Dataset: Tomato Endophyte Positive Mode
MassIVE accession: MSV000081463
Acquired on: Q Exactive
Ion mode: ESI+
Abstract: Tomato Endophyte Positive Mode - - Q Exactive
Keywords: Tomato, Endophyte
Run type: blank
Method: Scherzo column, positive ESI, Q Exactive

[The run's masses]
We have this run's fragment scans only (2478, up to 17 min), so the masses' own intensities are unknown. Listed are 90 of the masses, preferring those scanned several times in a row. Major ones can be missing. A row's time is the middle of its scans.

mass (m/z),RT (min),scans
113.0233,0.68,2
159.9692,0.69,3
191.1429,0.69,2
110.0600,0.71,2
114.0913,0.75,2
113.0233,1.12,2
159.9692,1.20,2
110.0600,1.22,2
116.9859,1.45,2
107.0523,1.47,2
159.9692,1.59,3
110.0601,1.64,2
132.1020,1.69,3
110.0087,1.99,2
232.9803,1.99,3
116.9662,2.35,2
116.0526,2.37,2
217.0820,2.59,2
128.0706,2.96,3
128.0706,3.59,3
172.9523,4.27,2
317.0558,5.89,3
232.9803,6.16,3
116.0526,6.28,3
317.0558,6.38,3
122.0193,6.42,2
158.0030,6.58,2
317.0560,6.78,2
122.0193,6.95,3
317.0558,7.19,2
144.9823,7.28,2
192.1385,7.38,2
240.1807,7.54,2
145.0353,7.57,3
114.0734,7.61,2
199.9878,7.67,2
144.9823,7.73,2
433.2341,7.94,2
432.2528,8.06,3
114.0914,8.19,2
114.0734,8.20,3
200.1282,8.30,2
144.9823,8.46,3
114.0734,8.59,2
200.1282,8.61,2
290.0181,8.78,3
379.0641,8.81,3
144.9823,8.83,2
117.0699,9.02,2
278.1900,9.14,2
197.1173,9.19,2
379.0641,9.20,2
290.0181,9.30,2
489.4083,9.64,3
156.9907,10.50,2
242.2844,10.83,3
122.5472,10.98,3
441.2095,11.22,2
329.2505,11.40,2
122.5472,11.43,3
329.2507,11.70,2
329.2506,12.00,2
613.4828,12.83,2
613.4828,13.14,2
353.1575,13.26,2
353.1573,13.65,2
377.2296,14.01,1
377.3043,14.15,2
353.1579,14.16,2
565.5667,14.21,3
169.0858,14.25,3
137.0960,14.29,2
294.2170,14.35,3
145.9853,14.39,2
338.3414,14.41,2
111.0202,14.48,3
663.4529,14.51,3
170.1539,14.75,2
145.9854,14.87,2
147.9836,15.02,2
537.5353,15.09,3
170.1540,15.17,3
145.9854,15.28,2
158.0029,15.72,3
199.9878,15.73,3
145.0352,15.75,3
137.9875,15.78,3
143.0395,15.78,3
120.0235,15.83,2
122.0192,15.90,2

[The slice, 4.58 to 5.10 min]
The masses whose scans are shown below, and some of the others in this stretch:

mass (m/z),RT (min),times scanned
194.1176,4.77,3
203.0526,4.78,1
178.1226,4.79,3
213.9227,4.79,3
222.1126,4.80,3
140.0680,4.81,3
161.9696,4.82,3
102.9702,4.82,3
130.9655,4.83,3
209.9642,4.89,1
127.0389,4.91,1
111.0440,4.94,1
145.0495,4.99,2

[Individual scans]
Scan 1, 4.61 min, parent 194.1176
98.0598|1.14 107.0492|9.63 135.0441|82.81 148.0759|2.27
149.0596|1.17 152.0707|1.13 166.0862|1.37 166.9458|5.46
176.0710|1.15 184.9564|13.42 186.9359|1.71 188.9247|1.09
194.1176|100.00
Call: Composition C11H16NO2+; not identified further.
Peaks: 194.1176 = precursor; 135.0441 = C8H7O2+ (C3H9N lost); 107.0492 = C7H7O+ (C4H9NO lost)

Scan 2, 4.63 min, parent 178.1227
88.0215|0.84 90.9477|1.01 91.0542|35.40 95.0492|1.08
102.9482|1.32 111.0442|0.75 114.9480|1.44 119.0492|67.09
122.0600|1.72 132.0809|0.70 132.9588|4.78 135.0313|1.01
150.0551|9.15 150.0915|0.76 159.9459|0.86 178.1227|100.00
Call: Composition C11H16NO+; not identified further.
Structure candidates for C11H16NO [M]+, most likely first: [(E)-2-(4-hydroxyphenyl)ethenyl]-trimethylazanium, C[N+](C)(C)C=Cc1ccc(O)cc1 0.12; trimethyl(phenacyl)azanium, C[N+](C)(C)CC(=O)c1ccccc1 0.10; trimethyl-(4-methylbenzoyl)azanium, Cc1ccc(C(=O)[N+](C)(C)C)cc1 0.06; (2-formylphenyl)methyl-trimethylazanium, C[N+](C)(C)Cc1ccccc1C=O 0.05; something else 0.67
Peaks: 178.1227 = precursor; 119.0492 = C8H7O+ (C3H9N lost); 91.0542 = C7H7+ (C4H9NO lost)

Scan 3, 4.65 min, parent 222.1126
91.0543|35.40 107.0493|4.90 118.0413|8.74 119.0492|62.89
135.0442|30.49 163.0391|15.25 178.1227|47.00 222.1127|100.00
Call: Composition C12H16NO3+; not identified further.
Peaks: 222.1127 = precursor; 178.1227 = C11H16NO+ (CO2 lost); 163.0391 = C9H7O3+ (C3H9N lost); 135.0442 = C8H7O2+ (C4H9NO lost); 119.0492 = C8H7O+ (C4H9NO2 lost); 118.0413 = C8H6O+•; 107.0493 = C7H7O+ (C5H9NO2 lost); 91.0543 = C7H7+ (C5H9NO3 lost)

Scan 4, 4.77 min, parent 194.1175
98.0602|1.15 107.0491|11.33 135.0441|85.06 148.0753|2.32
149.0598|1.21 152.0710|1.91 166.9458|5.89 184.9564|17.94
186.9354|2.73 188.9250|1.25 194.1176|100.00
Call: Composition C11H16NO2+; not identified further.
Peaks: 194.1176 = precursor; 135.0441 = C8H7O2+ (C3H9N lost); 107.0491 = C7H7O+ (C4H9NO lost)

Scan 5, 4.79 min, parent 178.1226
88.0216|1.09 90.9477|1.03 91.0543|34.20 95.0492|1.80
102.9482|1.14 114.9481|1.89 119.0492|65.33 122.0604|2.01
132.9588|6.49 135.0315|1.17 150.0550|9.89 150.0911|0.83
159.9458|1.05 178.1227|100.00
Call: Composition C11H16NO+; not identified further.
Structure candidates for C11H16NO [M]+, most likely first: [(E)-2-(4-hydroxyphenyl)ethenyl]-trimethylazanium, C[N+](C)(C)C=Cc1ccc(O)cc1 0.12; trimethyl(phenacyl)azanium, C[N+](C)(C)CC(=O)c1ccccc1 0.10; trimethyl-(4-methylbenzoyl)azanium, Cc1ccc(C(=O)[N+](C)(C)C)cc1 0.06; (2-formylphenyl)methyl-trimethylazanium, C[N+](C)(C)Cc1ccccc1C=O 0.05; something else 0.67
Peaks: 178.1227 = precursor; 119.0492 = C8H7O+ (C3H9N lost); 91.0543 = C7H7+ (C4H9NO lost)

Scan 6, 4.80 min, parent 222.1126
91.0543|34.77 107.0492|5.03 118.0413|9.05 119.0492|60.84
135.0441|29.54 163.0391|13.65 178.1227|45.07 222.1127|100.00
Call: Composition C12H16NO3+; not identified further.
Peaks: 222.1127 = precursor; 178.1227 = C11H16NO+ (CO2 lost); 163.0391 = C9H7O3+ (C3H9N lost); 135.0441 = C8H7O2+ (C4H9NO lost); 119.0492 = C8H7O+ (C4H9NO2 lost); 118.0413 = C8H6O+•; 107.0492 = C7H7O+ (C5H9NO2 lost); 91.0543 = C7H7+ (C5H9NO3 lost)

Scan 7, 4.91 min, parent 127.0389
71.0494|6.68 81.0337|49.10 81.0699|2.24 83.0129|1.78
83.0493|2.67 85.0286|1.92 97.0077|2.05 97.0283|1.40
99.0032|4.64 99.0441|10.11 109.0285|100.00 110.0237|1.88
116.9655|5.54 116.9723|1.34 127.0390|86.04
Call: Composition C6H7O3+; not identified further.
Peaks: 127.0390 = precursor; 109.0285 = C6H5O2+ (H2O lost); 99.0441 = C5H7O2+ (CO lost); 81.0337 = C5H5O+ (CH2O2 lost); 71.0494 = C4H7O+ (C2O2 lost)

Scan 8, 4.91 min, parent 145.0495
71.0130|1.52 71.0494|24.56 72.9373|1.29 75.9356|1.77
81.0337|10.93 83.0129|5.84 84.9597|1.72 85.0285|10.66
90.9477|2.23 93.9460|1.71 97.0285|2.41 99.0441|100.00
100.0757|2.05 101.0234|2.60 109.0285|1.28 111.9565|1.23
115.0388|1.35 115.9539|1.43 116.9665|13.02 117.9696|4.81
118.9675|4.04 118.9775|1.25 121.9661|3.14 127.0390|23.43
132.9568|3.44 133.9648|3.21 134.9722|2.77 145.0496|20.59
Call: Composition C6H9O4+; not identified further.
Peaks: 145.0496 = precursor; 127.0390 = C6H7O3+ (H2O lost); 99.0441 = C5H7O2+ (CH2O2 lost); 85.0285 = C4H5O2+ (C2H4O2 lost); 83.0129 = C4H3O2+ (C2H6O2 lost); 81.0337 = C5H5O+ (CH2O2 + H2O lost); 71.0494 = C4H7O+ (C2H2O3 lost)

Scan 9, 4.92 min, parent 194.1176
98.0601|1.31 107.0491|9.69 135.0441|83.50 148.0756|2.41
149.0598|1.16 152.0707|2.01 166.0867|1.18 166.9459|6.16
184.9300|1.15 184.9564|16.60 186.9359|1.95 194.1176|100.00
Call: Composition C11H16NO2+; not identified further.
Peaks: 194.1176 = precursor; 135.0441 = C8H7O2+ (C3H9N lost); 107.0491 = C7H7O+ (C4H9NO lost)

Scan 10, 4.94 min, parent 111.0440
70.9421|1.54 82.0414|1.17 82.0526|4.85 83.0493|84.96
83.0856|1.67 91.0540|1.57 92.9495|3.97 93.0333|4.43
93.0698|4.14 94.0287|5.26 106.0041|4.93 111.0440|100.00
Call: Ion C6H7O2+, likely [M+H]+ of C6H6O2; structure open.
Structure candidates for C6H6O2 [M+H]+, most likely first: Hydroquinone, Oc1ccc(O)cc1 0.09; Resorcinol, Oc1cccc(O)c1 0.06; Catechol, Oc1ccccc1O 0.06; 5-Methylfurfural, Cc1ccc(C=O)o1 0.04; something else 0.75
Peaks: 111.0440 = precursor; 93.0333 = C6H5O+ (H2O lost); 83.0493 = C5H7O+ (CO lost)

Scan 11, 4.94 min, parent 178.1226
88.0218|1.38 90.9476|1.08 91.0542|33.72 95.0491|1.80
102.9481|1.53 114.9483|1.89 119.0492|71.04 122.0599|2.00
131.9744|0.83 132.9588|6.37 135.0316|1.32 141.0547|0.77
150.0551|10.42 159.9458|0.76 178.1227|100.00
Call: Composition C11H16NO+; not identified further.
Structure candidates for C11H16NO [M]+, most likely first: [(E)-2-(4-hydroxyphenyl)ethenyl]-trimethylazanium, C[N+](C)(C)C=Cc1ccc(O)cc1 0.12; trimethyl(phenacyl)azanium, C[N+](C)(C)CC(=O)c1ccccc1 0.10; trimethyl-(4-methylbenzoyl)azanium, Cc1ccc(C(=O)[N+](C)(C)C)cc1 0.06; (2-formylphenyl)methyl-trimethylazanium, C[N+](C)(C)Cc1ccccc1C=O 0.05; something else 0.67
Peaks: 178.1227 = precursor; 119.0492 = C8H7O+ (C3H9N lost); 91.0542 = C7H7+ (C4H9NO lost)

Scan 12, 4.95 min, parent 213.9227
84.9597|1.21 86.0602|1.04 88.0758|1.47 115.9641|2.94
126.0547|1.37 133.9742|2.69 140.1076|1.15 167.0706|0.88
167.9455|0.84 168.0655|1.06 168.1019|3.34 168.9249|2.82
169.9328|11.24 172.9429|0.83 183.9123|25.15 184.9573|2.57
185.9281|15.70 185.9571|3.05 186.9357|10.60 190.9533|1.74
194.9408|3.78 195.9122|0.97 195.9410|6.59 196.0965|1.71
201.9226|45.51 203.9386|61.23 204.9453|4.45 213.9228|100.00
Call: Likely inorganic or metal-containing ion.

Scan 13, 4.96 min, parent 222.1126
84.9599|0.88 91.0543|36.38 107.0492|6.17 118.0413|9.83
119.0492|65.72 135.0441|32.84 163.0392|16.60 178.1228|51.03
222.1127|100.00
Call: Composition C12H16NO3+; not identified further.
Peaks: 222.1127 = precursor; 178.1228 = C11H16NO+ (CO2 lost); 163.0392 = C9H7O3+ (C3H9N lost); 135.0441 = C8H7O2+ (C4H9NO lost); 119.0492 = C8H7O+ (C4H9NO2 lost); 118.0413 = C8H6O+•; 107.0492 = C7H7O+ (C5H9NO2 lost); 91.0543 = C7H7+ (C5H9NO3 lost)

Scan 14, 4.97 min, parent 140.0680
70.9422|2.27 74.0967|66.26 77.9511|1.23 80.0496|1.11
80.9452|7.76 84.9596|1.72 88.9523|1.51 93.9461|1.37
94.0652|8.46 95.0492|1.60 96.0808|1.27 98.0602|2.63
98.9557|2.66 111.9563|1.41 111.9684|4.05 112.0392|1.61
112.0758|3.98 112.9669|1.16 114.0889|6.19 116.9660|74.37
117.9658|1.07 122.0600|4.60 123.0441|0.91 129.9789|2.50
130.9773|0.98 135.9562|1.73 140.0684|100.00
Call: Likely inorganic or metal-containing ion. A better scan would help confirm this.

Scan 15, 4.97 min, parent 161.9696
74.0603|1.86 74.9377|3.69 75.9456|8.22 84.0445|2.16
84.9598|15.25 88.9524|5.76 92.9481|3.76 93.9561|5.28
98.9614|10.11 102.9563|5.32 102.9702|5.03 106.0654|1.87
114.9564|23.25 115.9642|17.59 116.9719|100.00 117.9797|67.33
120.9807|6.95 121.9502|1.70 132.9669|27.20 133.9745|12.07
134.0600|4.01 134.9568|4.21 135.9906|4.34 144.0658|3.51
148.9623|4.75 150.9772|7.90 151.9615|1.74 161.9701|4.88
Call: Likely inorganic or metal-containing ion.

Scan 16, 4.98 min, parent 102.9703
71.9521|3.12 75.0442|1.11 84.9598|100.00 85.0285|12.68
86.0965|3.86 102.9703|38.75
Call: Likely inorganic or metal-containing ion.

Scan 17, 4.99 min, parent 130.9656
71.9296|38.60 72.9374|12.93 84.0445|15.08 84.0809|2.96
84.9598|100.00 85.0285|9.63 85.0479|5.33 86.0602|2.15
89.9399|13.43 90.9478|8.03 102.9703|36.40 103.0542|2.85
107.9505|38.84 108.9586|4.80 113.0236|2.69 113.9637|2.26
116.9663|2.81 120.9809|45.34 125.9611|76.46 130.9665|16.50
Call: Likely inorganic or metal-containing ion.

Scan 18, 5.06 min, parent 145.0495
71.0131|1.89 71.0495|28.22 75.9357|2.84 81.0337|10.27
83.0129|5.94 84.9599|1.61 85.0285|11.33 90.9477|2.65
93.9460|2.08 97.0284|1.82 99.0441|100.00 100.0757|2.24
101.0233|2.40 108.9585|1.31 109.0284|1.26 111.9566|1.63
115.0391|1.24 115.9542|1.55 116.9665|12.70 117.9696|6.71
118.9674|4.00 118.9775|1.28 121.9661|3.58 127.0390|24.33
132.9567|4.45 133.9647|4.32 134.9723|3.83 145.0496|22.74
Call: Composition C6H9O4+; not identified further.
Peaks: 145.0496 = precursor; 127.0390 = C6H7O3+ (H2O lost); 99.0441 = C5H7O2+ (CH2O2 lost); 85.0285 = C4H5O2+ (C2H4O2 lost); 83.0129 = C4H3O2+ (C2H6O2 lost); 81.0337 = C5H5O+ (CH2O2 + H2O lost); 71.0495 = C4H7O+ (C2H2O3 lost)

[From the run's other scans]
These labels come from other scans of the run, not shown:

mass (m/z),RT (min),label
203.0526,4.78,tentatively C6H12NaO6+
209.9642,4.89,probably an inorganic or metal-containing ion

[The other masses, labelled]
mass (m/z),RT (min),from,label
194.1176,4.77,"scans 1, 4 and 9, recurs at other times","C11H16NO2+ (perhaps background, or a peak's tail)"
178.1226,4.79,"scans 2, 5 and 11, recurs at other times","C11H16NO+ (perhaps background, or a peak's tail)"
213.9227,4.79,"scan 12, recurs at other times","probably an inorganic or metal-containing ion (perhaps background, or a peak's tail)"
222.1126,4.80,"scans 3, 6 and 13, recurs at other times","C12H16NO3+ (perhaps background, or a peak's tail)"
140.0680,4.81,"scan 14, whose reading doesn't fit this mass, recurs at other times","unknown (perhaps background, or a peak's tail)"
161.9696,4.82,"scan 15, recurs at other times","probably an inorganic or metal-containing ion (perhaps background, or a peak's tail)"
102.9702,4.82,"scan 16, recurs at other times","probably an inorganic or metal-containing ion (perhaps background, or a peak's tail)"
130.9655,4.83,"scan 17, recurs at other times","probably an inorganic or metal-containing ion (perhaps background, or a peak's tail)"
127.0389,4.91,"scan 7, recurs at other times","C6H7O3+ (perhaps background, or a peak's tail)"
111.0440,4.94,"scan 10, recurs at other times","probably C6H6O2 [M+H]+ (perhaps background, or a peak's tail)"
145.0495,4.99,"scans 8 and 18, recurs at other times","C6H9O4+ (perhaps background, or a peak's tail)"